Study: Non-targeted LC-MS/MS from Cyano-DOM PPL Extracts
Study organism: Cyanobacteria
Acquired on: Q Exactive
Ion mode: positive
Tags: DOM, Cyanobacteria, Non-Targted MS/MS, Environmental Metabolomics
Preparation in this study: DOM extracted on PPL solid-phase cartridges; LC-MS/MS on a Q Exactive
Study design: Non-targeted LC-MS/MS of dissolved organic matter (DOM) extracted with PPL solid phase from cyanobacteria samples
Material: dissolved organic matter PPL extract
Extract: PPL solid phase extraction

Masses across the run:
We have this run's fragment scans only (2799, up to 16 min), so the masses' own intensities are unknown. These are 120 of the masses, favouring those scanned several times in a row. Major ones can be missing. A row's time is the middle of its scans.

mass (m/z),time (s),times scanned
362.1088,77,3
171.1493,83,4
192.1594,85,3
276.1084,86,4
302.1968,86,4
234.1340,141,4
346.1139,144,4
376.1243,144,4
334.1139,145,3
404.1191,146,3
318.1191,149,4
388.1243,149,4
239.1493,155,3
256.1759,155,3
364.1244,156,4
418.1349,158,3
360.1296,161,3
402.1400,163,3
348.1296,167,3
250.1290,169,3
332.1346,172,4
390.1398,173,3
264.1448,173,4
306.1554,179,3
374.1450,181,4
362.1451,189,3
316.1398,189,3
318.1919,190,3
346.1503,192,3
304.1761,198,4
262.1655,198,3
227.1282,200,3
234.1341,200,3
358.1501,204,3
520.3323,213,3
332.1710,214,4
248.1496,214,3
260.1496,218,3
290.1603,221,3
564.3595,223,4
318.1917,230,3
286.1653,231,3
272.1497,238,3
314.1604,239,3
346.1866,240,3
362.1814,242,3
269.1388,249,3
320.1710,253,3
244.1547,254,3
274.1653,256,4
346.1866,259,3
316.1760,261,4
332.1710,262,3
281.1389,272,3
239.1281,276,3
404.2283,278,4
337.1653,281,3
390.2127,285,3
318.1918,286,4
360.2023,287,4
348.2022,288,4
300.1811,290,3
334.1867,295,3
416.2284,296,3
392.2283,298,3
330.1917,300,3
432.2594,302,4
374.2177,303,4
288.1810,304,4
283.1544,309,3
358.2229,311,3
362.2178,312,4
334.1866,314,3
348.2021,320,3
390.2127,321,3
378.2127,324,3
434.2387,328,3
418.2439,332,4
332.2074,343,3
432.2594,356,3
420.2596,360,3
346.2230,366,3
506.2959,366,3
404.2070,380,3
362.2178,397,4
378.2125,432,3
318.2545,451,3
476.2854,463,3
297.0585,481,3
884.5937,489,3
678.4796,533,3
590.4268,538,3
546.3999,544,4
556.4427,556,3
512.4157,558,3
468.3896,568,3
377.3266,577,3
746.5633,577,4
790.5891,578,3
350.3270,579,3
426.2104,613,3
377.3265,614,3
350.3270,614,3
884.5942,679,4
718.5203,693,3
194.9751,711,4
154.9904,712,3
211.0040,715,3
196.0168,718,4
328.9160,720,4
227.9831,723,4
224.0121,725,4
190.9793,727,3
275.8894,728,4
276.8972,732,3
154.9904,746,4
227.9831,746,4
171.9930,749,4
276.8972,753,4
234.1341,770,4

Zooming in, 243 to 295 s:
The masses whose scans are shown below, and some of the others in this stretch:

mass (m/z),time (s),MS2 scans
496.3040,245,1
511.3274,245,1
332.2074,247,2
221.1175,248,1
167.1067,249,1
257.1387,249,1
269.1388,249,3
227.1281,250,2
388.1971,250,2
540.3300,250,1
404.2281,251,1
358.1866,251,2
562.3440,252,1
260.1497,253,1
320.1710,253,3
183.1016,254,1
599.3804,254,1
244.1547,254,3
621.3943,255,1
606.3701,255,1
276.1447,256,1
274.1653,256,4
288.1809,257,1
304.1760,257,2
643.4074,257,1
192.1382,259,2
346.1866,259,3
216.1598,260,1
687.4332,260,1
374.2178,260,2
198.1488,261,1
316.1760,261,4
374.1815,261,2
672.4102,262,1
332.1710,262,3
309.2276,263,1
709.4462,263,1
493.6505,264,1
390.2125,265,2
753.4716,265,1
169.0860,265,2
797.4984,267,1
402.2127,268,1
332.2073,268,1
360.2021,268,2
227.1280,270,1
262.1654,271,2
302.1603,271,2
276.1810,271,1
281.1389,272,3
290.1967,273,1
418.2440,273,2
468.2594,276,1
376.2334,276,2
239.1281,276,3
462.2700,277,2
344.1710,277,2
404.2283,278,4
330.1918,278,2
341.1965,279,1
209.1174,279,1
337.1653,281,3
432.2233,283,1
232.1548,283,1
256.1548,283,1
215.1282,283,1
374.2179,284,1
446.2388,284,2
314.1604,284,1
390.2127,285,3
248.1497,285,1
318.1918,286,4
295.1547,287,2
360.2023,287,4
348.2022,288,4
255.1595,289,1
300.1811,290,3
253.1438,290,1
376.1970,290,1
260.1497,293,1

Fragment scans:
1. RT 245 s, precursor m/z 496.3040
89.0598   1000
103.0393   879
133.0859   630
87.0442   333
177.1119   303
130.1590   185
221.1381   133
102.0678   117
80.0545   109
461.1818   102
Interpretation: Low-mass fragments fit 130.1590 C8H20N+, 103.0393 C4H7O3+, 89.0598 C4H9O2+, 87.0442 C4H7O2+. Ranked ion formulas (unconfirmed): C23H47NO8P+ 0.38.

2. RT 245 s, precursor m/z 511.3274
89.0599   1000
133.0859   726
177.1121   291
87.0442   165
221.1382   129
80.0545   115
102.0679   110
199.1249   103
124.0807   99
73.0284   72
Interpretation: Low-mass fragments fit 89.0599 C4H9O2+, 87.0442 C4H7O2+, 73.0284 C3H5O2+.

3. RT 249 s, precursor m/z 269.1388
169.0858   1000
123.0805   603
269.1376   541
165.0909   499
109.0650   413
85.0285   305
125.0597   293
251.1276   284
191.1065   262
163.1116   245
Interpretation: The ion is C14H21O5+.
Peaks: 85.0285 C4H5O2+ | 109.0650 C7H9O+ | 123.0805 C8H11O+ | 125.0597 C7H9O2+ | 163.1116 C11H15O+ | 165.0909 C10H13O2+ | 169.0858 C9H13O3+ | 191.1065 C12H15O2+ (C2H6O3 lost) | 251.1276 C14H19O4+ (H2O lost) | 269.1376 precursor

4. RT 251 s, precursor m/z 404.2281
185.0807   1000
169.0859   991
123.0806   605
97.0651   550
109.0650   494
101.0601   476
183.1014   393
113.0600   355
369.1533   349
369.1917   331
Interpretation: The ion is C19H34NO8+.
Peaks: 97.0651 C6H9O+ | 101.0601 C5H9O2+ | 109.0650 C7H9O+ | 113.0600 C6H9O2+ | 123.0806 C8H11O+ | 169.0859 C9H13O3+ | 183.1014 C10H15O3+ | 185.0807 C9H13O4+ | 369.1917 C19H29O7+ (H2O + NH3 lost)

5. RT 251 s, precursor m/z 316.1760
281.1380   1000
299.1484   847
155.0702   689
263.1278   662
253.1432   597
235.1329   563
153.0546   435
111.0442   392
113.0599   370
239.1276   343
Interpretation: The ion is C15H26NO6+.
Peaks: 111.0442 C6H7O2+ | 113.0599 C6H9O2+ | 153.0546 C8H9O3+ | 155.0702 C8H11O3+ | 235.1329 C14H19O3+ | 239.1276 C13H19O4+ (C2H7NO2 lost) | 253.1432 C14H21O4+ (CH5NO2 lost) | 263.1278 C15H19O4+ (2 H2O + NH3 lost) | 281.1380 C15H21O5+ (H2O + NH3 lost) | 299.1484 C15H23O6+ (NH3 lost)

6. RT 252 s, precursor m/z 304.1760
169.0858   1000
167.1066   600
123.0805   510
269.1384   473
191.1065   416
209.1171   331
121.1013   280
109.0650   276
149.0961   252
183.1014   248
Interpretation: Ion C14H26NO6+, likely [M+NH4]+ of C14H22O6; structure open.
Peaks: 109.0650 C7H9O+ | 121.1013 C9H13+ | 123.0805 C8H11O+ | 149.0961 C10H13O+ | 167.1066 C10H15O2+ | 169.0858 C9H13O3+ | 183.1014 C10H15O3+ | 191.1065 C12H15O2+ | 209.1171 C12H17O3+ | 269.1384 C14H21O5+ (H2O + NH3 lost)

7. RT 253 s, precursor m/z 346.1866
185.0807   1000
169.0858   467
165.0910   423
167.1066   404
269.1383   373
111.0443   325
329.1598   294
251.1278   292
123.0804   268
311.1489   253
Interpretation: Ion C16H28NO7+, likely [M+NH4]+ of C16H24O7; structure open.
Peaks: 111.0443 C6H7O2+ | 123.0804 C8H11O+ | 165.0910 C10H13O2+ | 167.1066 C10H15O2+ | 169.0858 C9H13O3+ | 185.0807 C9H13O4+ | 251.1278 C14H19O4+ | 269.1383 C14H21O5+ (C2H7NO2 lost) | 311.1489 C16H23O6+ (H2O + NH3 lost) | 329.1598 C16H25O7+ (NH3 lost)

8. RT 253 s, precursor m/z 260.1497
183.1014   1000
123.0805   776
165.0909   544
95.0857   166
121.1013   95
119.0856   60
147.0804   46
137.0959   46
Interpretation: Ion C12H22NO5+, likely [M+NH4]+ of C12H18O5; structure open.
Chance of each structure for C12H18O5 [M+NH4]+: [(5R,10S)-10-methyl-2,7-dioxooxecan-5-yl] acetate, CC(=O)OC1CCC(=O)OC(C)CCC(=O)C1, p=0.13 | not listed, p=0.87
Peaks: 95.0857 C7H11+ | 119.0856 C9H11+ | 121.1013 C9H13+ | 123.0805 C8H11O+ | 137.0959 C9H13O+ | 147.0804 C10H11O+ | 165.0909 C10H13O2+ | 183.1014 C10H15O3+ (C2H7NO2 lost)

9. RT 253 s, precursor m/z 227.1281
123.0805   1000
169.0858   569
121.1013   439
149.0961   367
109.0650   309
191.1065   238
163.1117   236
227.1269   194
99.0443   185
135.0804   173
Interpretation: The ion is C12H19O4+.
Peaks: 99.0443 C5H7O2+ | 109.0650 C7H9O+ | 121.1013 C9H13+ | 123.0805 C8H11O+ | 135.0804 C9H11O+ (C3H8O3 lost) | 149.0961 C10H13O+ (C2H6O3 lost) | 163.1117 C11H15O+ (CH2O2 + H2O lost) | 169.0858 C9H13O3+ (C3H6O lost) | 191.1065 C12H15O2+ (2 H2O lost) | 227.1269 precursor

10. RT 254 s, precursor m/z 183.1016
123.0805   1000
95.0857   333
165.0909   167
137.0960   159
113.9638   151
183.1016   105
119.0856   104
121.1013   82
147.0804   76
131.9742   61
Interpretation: The ion is C10H15O3+.
Peaks: 95.0857 C7H11+ (C3H4O3 lost) | 119.0856 C9H11+ (CH2O2 + H2O lost) | 121.1013 C9H13+ (CH2O3 lost) | 123.0805 C8H11O+ (C2H4O2 lost) | 137.0960 C9H13O+ (CH2O2 lost) | 147.0804 C10H11O+ (2 H2O lost) | 165.0909 C10H13O2+ (H2O lost) | 183.1016 precursor

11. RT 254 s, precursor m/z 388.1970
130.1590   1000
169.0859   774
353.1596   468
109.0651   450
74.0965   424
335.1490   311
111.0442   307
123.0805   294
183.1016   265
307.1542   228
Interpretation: The ion is C18H30NO8+.
Peaks: 109.0651 C7H9O+ | 111.0442 C6H7O2+ | 123.0805 C8H11O+ | 169.0859 C9H13O3+ | 183.1016 C10H15O3+ | 307.1542 C17H23O5+ | 335.1490 C18H23O6+ (2 H2O + NH3 lost) | 353.1596 C18H25O7+ (H2O + NH3 lost)

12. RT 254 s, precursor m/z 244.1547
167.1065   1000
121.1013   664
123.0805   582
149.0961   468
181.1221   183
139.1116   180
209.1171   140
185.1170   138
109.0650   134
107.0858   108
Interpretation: The ion is C12H22NO4+.
Peaks: 107.0858 C8H11+ | 109.0650 C7H9O+ | 121.1013 C9H13+ | 123.0805 C8H11O+ | 139.1116 C9H15O+ | 149.0961 C10H13O+ | 167.1065 C10H15O2+ (C2H7NO2 lost) | 181.1221 C11H17O2+ (CH5NO2 lost) | 185.1170 C10H17O3+ (C2H5NO lost) | 209.1171 C12H17O3+ (H2O + NH3 lost)

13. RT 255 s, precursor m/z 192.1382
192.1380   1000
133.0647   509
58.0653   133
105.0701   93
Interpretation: The ion is C12H18NO+.
Peaks: 58.0653 C3H8N+ | 105.0701 C8H9+ (C4H9NO lost) | 133.0647 C9H9O+ (C3H9N lost) | 192.1380 precursor

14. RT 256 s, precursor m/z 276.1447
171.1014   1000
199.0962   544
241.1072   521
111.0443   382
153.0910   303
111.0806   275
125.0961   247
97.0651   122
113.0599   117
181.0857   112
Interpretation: The ion is C12H22NO6+.
Peaks: 97.0651 C6H9O+ | 111.0443 C6H7O2+ | 111.0806 C7H11O+ | 113.0599 C6H9O2+ | 125.0961 C8H13O+ | 153.0910 C9H13O2+ | 171.1014 C9H15O3+ | 181.0857 C10H13O3+ | 199.0962 C10H15O4+ (C2H7NO2 lost) | 241.1072 C12H17O5+ (H2O + NH3 lost)

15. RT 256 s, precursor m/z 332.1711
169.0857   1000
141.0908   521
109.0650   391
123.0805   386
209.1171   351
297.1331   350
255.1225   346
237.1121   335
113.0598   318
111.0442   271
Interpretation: The ion is C15H26NO7+.
Peaks: 109.0650 C7H9O+ | 111.0442 C6H7O2+ | 113.0598 C6H9O2+ | 123.0805 C8H11O+ | 141.0908 C8H13O2+ | 169.0857 C9H13O3+ | 209.1171 C12H17O3+ | 237.1121 C13H17O4+ | 255.1225 C13H19O5+ (C2H7NO2 lost) | 297.1331 C15H21O6+ (H2O + NH3 lost)

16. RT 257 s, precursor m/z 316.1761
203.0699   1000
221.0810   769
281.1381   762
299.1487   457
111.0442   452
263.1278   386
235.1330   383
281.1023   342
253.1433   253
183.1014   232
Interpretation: Ion C15H26NO6+, likely [M+NH4]+ of C15H22O6; structure open.
Peaks: 111.0442 C6H7O2+ | 183.1014 C10H15O3+ | 203.0699 C12H11O3+ | 221.0810 C12H13O4+ | 235.1330 C14H19O3+ | 253.1433 C14H21O4+ (CH5NO2 lost) | 263.1278 C15H19O4+ (2 H2O + NH3 lost) | 281.1381 C15H21O5+ (H2O + NH3 lost) | 299.1487 C15H23O6+ (NH3 lost)

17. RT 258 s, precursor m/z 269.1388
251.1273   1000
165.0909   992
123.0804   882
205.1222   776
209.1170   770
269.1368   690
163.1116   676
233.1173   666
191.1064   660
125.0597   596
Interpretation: The ion is C14H21O5+.
Peaks: 123.0804 C8H11O+ | 125.0597 C7H9O2+ | 163.1116 C11H15O+ | 165.0909 C10H13O2+ | 191.1064 C12H15O2+ (C2H6O3 lost) | 205.1222 C13H17O2+ (CH2O2 + H2O lost) | 209.1170 C12H17O3+ (C2H4O2 lost) | 233.1173 C14H17O3+ (2 H2O lost) | 251.1273 C14H19O4+ (H2O lost) | 269.1368 precursor

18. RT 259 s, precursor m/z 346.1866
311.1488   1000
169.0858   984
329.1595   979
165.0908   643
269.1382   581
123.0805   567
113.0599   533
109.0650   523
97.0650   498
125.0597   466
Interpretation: The ion is C16H28NO7+.
Peaks: 97.0650 C6H9O+ | 109.0650 C7H9O+ | 113.0599 C6H9O2+ | 123.0805 C8H11O+ | 125.0597 C7H9O2+ | 165.0908 C10H13O2+ | 169.0858 C9H13O3+ | 269.1382 C14H21O5+ (C2H7NO2 lost) | 311.1488 C16H23O6+ (H2O + NH3 lost) | 329.1595 C16H25O7+ (NH3 lost)

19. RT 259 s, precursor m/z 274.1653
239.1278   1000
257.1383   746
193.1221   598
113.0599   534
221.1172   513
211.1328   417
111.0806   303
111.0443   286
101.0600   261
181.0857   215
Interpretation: Ion C13H24NO5+, likely [M+NH4]+ of C13H20O5; structure open.
Chance of each structure for C13H20O5 [M+NH4]+: CC1CC(C)(C2OC(=O)C(C)C(O)C2C)OC1=O, p=0.37 | CC(=O)C1(C)CC2(O)CC(C)(C(C)=O)OC2(C)O1, p=0.08 | not listed, p=0.55
Peaks: 101.0600 C5H9O2+ | 111.0443 C6H7O2+ | 111.0806 C7H11O+ | 113.0599 C6H9O2+ | 181.0857 C10H13O3+ | 193.1221 C12H17O2+ | 211.1328 C12H19O3+ (CH5NO2 lost) | 221.1172 C13H17O3+ (2 H2O + NH3 lost) | 239.1278 C13H19O4+ (H2O + NH3 lost) | 257.1383 C13H21O5+ (NH3 lost)

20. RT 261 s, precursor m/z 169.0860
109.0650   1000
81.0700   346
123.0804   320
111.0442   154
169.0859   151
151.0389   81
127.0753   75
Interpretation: The ion is C9H13O3+.
Peaks: 81.0700 C6H9+ (C3H4O3 lost) | 109.0650 C7H9O+ (C2H4O2 lost) | 111.0442 C6H7O2+ (C3H6O lost) | 123.0804 C8H11O+ (CH2O2 lost) | 127.0753 C7H11O2+ (C2H2O lost) | 169.0859 precursor

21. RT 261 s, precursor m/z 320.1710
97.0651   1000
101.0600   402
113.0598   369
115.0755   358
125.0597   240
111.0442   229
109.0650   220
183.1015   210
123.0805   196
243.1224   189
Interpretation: Ion C14H26NO7+, likely [M+NH4]+ of C14H22O7; structure open.
Peaks: 97.0651 C6H9O+ | 101.0600 C5H9O2+ | 109.0650 C7H9O+ | 111.0442 C6H7O2+ | 113.0598 C6H9O2+ | 115.0755 C6H11O2+ | 123.0805 C8H11O+ | 125.0597 C7H9O2+ | 183.1015 C10H15O3+ | 243.1224 C12H19O5+ (C2H7NO2 lost)

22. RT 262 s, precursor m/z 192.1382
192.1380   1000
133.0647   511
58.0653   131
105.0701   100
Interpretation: The ion is C12H18NO+.
Peaks: 58.0653 C3H8N+ | 105.0701 C8H9+ (C4H9NO lost) | 133.0647 C9H9O+ (C3H9N lost) | 192.1380 precursor

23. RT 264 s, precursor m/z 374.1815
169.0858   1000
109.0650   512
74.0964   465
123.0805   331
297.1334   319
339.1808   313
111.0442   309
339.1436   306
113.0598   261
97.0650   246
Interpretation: The ion is C17H28NO8+.
Peaks: 97.0650 C6H9O+ | 109.0650 C7H9O+ | 111.0442 C6H7O2+ | 113.0598 C6H9O2+ | 123.0805 C8H11O+ | 169.0858 C9H13O3+ | 297.1334 C15H21O6+ (C2H7NO2 lost) | 339.1436 C17H23O7+ (H2O + NH3 lost)

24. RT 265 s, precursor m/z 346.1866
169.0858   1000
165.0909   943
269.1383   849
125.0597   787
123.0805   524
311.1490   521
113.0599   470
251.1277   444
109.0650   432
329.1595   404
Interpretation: The ion is C16H28NO7+.
Peaks: 109.0650 C7H9O+ | 113.0599 C6H9O2+ | 123.0805 C8H11O+ | 125.0597 C7H9O2+ | 165.0909 C10H13O2+ | 169.0858 C9H13O3+ | 251.1277 C14H19O4+ | 269.1383 C14H21O5+ (C2H7NO2 lost) | 311.1490 C16H23O6+ (H2O + NH3 lost) | 329.1595 C16H25O7+ (NH3 lost)

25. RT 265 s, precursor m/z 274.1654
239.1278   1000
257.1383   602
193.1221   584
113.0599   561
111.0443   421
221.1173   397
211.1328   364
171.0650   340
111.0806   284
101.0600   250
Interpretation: Ion C13H24NO5+, likely [M+NH4]+ of C13H20O5; structure open.
Chance of each structure for C13H20O5 [M+NH4]+: CC1CC(C)(C2OC(=O)C(C)C(O)C2C)OC1=O, p=0.37 | CC(=O)C1(C)CC2(O)CC(C)(C(C)=O)OC2(C)O1, p=0.08 | not listed, p=0.55
Peaks: 101.0600 C5H9O2+ | 111.0443 C6H7O2+ | 111.0806 C7H11O+ | 113.0599 C6H9O2+ | 171.0650 C8H11O4+ | 193.1221 C12H17O2+ | 211.1328 C12H19O3+ (CH5NO2 lost) | 221.1173 C13H17O3+ (2 H2O + NH3 lost) | 239.1278 C13H19O4+ (H2O + NH3 lost) | 257.1383 C13H21O5+ (NH3 lost)

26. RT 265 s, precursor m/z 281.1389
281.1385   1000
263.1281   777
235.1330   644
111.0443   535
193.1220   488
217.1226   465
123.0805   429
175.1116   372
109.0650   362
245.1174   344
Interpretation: The ion is C15H21O5+.
Peaks: 109.0650 C7H9O+ | 111.0443 C6H7O2+ | 123.0805 C8H11O+ | 175.1116 C12H15O+ | 193.1220 C12H17O2+ (C3H4O3 lost) | 217.1226 C14H17O2+ (CH2O2 + H2O lost) | 235.1330 C14H19O3+ (CH2O2 lost) | 245.1174 C15H17O3+ (2 H2O lost) | 263.1281 C15H19O4+ (H2O lost) | 281.1385 precursor

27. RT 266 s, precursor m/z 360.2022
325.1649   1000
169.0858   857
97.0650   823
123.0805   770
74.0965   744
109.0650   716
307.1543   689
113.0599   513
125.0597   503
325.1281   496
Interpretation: The ion is C17H30NO7+.
Peaks: 97.0650 C6H9O+ | 109.0650 C7H9O+ | 113.0599 C6H9O2+ | 123.0805 C8H11O+ | 125.0597 C7H9O2+ | 169.0858 C9H13O3+ | 307.1543 C17H23O5+ (2 H2O + NH3 lost) | 325.1649 C17H25O6+ (H2O + NH3 lost)

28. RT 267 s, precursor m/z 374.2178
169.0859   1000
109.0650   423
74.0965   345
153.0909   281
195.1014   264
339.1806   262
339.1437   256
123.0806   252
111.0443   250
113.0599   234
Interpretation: The ion is C18H32NO7+.
Peaks: 109.0650 C7H9O+ | 111.0443 C6H7O2+ | 113.0599 C6H9O2+ | 123.0806 C8H11O+ | 153.0909 C9H13O2+ | 169.0859 C9H13O3+ | 195.1014 C11H15O3+ | 339.1806 C18H27O6+ (H2O + NH3 lost)

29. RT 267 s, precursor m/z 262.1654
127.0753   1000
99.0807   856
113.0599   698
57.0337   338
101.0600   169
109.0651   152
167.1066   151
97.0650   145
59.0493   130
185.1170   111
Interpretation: Ion C12H24NO5+, likely [M+NH4]+ of C12H20O5; structure open.
Peaks: 57.0337 C3H5O+ | 59.0493 C3H7O+ | 97.0650 C6H9O+ | 99.0807 C6H11O+ | 101.0600 C5H9O2+ | 109.0651 C7H9O+ | 113.0599 C6H9O2+ | 127.0753 C7H11O2+ | 167.1066 C10H15O2+ | 185.1170 C10H17O3+ (C2H7NO2 lost)

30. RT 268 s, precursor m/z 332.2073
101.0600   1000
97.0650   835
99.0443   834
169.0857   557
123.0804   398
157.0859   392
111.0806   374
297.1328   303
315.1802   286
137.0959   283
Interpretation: The ion is C16H30NO6+.
Peaks: 97.0650 C6H9O+ | 99.0443 C5H7O2+ | 101.0600 C5H9O2+ | 111.0806 C7H11O+ | 123.0804 C8H11O+ | 137.0959 C9H13O+ | 157.0859 C8H13O3+ | 169.0857 C9H13O3+ | 315.1802 C16H27O6+ (NH3 lost)

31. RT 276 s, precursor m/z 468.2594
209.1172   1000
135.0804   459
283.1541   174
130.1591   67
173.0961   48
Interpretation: Likely CC(C)(c1ccc(OCC(O)CO)cc1)c1ccc(OCC(O)COCC(O)CO)cc1 (C24H34O8, [M+NH4]+). Likely class: Benzene and substituted derivatives.
Chance of each structure for C24H34O8 [M+NH4]+: CC(C)(c1ccc(OCC(O)CO)cc1)c1ccc(OCC(O)COCC(O)CO)cc1, p=0.74 | not listed, p=0.26
Peaks: 135.0804 C9H11O+ | 173.0961 C12H13O+ | 209.1172 C12H17O3+ | 283.1541 C15H23O5+

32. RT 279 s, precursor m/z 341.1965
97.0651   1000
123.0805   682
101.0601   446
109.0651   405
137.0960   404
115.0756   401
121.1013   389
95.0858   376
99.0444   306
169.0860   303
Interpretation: Tentative composition C18H29O6+.
Peaks: 95.0858 C7H11+ | 97.0651 C6H9O+ | 99.0444 C5H7O2+ | 101.0601 C5H9O2+ | 109.0651 C7H9O+ | 115.0756 C6H11O2+ | 121.1013 C9H13+ | 123.0805 C8H11O+ | 137.0960 C9H13O+ | 169.0860 C9H13O3+

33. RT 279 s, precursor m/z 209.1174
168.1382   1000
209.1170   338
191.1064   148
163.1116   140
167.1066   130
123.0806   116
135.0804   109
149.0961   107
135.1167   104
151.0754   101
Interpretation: The ion is C12H17O3+.

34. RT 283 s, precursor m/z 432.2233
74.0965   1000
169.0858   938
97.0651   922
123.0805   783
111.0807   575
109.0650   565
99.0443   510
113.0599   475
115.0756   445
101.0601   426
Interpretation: Tentative composition C20H34NO9+.
Peaks: 97.0651 C6H9O+ | 99.0443 C5H7O2+ | 101.0601 C5H9O2+ | 109.0650 C7H9O+ | 111.0807 C7H11O+ | 113.0599 C6H9O2+ | 115.0756 C6H11O2+ | 123.0805 C8H11O+ | 169.0858 C9H13O3+

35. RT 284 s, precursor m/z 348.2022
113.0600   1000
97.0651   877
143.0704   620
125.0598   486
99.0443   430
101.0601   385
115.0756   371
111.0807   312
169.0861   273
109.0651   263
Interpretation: Ion C16H30NO7+, likely [M+NH4]+ of C16H26O7; structure open. A better scan would help confirm this.
Peaks: 97.0651 C6H9O+ | 99.0443 C5H7O2+ | 101.0601 C5H9O2+ | 109.0651 C7H9O+ | 111.0807 C7H11O+ | 113.0600 C6H9O2+ | 115.0756 C6H11O2+ | 125.0598 C7H9O2+ | 143.0704 C7H11O3+ | 169.0861 C9H13O3+

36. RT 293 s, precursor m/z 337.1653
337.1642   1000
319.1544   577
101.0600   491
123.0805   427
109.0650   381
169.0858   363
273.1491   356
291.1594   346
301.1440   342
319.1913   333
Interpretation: Tentative composition C18H25O6+. A better scan would help confirm this.
Peaks: 101.0600 C5H9O2+ | 109.0650 C7H9O+ | 123.0805 C8H11O+ | 169.0858 C9H13O3+ | 273.1491 C17H21O3+ (CH2O2 + H2O lost) | 291.1594 C17H23O4+ (CH2O2 lost) | 301.1440 C18H21O4+ (2 H2O lost) | 319.1544 C18H23O5+ (H2O lost) | 337.1642 precursor

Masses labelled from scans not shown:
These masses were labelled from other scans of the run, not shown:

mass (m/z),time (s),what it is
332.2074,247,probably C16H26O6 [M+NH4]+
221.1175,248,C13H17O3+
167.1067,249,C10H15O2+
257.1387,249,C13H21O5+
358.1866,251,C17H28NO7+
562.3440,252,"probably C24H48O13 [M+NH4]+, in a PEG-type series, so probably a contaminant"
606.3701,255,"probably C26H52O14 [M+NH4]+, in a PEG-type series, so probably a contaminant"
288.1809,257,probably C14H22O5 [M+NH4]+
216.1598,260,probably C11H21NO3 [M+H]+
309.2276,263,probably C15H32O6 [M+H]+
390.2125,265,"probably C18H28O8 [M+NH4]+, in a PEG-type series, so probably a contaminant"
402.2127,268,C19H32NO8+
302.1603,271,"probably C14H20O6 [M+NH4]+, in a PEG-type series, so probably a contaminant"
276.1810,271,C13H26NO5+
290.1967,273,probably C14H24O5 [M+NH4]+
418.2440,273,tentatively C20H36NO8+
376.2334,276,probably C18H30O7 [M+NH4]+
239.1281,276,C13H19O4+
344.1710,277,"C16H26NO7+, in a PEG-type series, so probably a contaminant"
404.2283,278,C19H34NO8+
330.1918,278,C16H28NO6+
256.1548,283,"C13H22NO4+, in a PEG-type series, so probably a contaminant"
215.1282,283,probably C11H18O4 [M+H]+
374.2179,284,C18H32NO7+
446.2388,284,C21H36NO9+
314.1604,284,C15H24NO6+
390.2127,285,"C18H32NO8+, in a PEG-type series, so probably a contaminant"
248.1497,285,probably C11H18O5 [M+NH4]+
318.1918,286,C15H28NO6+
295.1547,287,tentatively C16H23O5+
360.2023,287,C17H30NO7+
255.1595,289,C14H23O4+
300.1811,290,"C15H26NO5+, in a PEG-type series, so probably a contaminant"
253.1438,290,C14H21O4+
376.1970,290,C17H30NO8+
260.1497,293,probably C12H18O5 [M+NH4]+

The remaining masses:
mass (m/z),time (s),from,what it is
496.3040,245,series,"probably an ethoxylated polymer, in a series 44.026 Da apart in neutral mass"
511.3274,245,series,"probably an ethoxylated polymer, in a series 44.026 Da apart in neutral mass"
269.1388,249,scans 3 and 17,C14H21O5+
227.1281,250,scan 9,C12H19O4+
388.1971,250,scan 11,"C18H30NO8+, in a PEG-type series, so probably a contaminant"
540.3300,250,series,"probably an ethoxylated polymer, in a series 44.026 Da apart in neutral mass"
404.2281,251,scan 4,C19H34NO8+
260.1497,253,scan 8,probably C12H18O5 [M+NH4]+
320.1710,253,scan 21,probably C14H22O7 [M+NH4]+
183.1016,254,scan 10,C10H15O3+
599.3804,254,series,"probably an ethoxylated polymer, in a series 44.026 Da apart in neutral mass"
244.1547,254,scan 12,C12H22NO4+
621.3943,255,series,"probably an ethoxylated polymer, in a series 44.026 Da apart in neutral mass"
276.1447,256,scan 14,C12H22NO6+
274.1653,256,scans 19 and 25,probably C13H20O5 [M+NH4]+
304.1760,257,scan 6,probably C14H22O6 [M+NH4]+
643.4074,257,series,"probably an ethoxylated polymer, in a series 44.026 Da apart in neutral mass"
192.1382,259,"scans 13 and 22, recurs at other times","C12H18NO+ (perhaps background, or a peak's tail)"
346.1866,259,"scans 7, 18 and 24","probably C16H24O7 [M+NH4]+, in a PEG-type series, so probably a contaminant"
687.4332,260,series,"probably an ethoxylated polymer, in a series 44.026 Da apart in neutral mass"
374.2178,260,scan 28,C18H32NO7+
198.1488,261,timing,probably [M+H-H2O]+ of the molecule that gives 216.1598 (C11H21NO3)
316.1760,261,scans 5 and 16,probably C15H22O6 [M+NH4]+
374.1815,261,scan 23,C17H28NO8+
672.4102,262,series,"probably an ethoxylated polymer, in a series 44.026 Da apart in neutral mass"
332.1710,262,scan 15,C15H26NO7+
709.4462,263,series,"probably an ethoxylated polymer, in a series 44.026 Da apart in neutral mass"
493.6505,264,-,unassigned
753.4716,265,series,"probably an ethoxylated polymer, in a series 44.026 Da apart in neutral mass"
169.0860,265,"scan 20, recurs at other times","C9H13O3+ (perhaps background, or a peak's tail)"
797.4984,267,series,"probably an ethoxylated polymer, in a series 44.026 Da apart in neutral mass"
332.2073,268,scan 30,C16H30NO6+
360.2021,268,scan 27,C17H30NO7+
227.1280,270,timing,probably [M+H-H2O]+ of the molecule that gives 262.1654 (C12H20O5)
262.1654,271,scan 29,probably C12H20O5 [M+NH4]+
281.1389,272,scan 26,C15H21O5+
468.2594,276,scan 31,"likely CC(C)(c1ccc(OCC(O)CO)cc1)c1ccc(OCC(O)COCC(O)CO)cc1, C24H34O8 [M+NH4]+, usually a lab contaminant"
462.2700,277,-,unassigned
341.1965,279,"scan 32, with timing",probably [M+H-H2O]+ of the molecule that gives 376.2334 (C18H30O7)
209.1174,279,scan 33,probably C12H17O3+
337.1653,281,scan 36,tentatively C18H25O6+
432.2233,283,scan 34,"tentatively C20H34NO9+, in a PEG-type series, so probably a contaminant"
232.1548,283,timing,probably [M+NH4]+ of the molecule that gives 215.1282 (C11H18O4)
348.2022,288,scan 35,probably C16H26O7 [M+NH4]+

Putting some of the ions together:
- At 260 s, 2 masses probably come from one molecule, C11H21NO3: 216.1598 [M+H]+ and 198.1488 [M+H-H2O]+.
- At 271 s, 2 masses probably come from one molecule, C12H20O5: 262.1654 [M+NH4]+ and 227.1280 [M+H-H2O]+.
- At 276 s, 2 masses probably come from one molecule, C18H30O7: 376.2334 [M+NH4]+ and 341.1965 [M+H-H2O]+.
- At 283 s, 2 masses probably come from one molecule, C11H18O4: 215.1282 [M+H]+ and 232.1548 [M+NH4]+.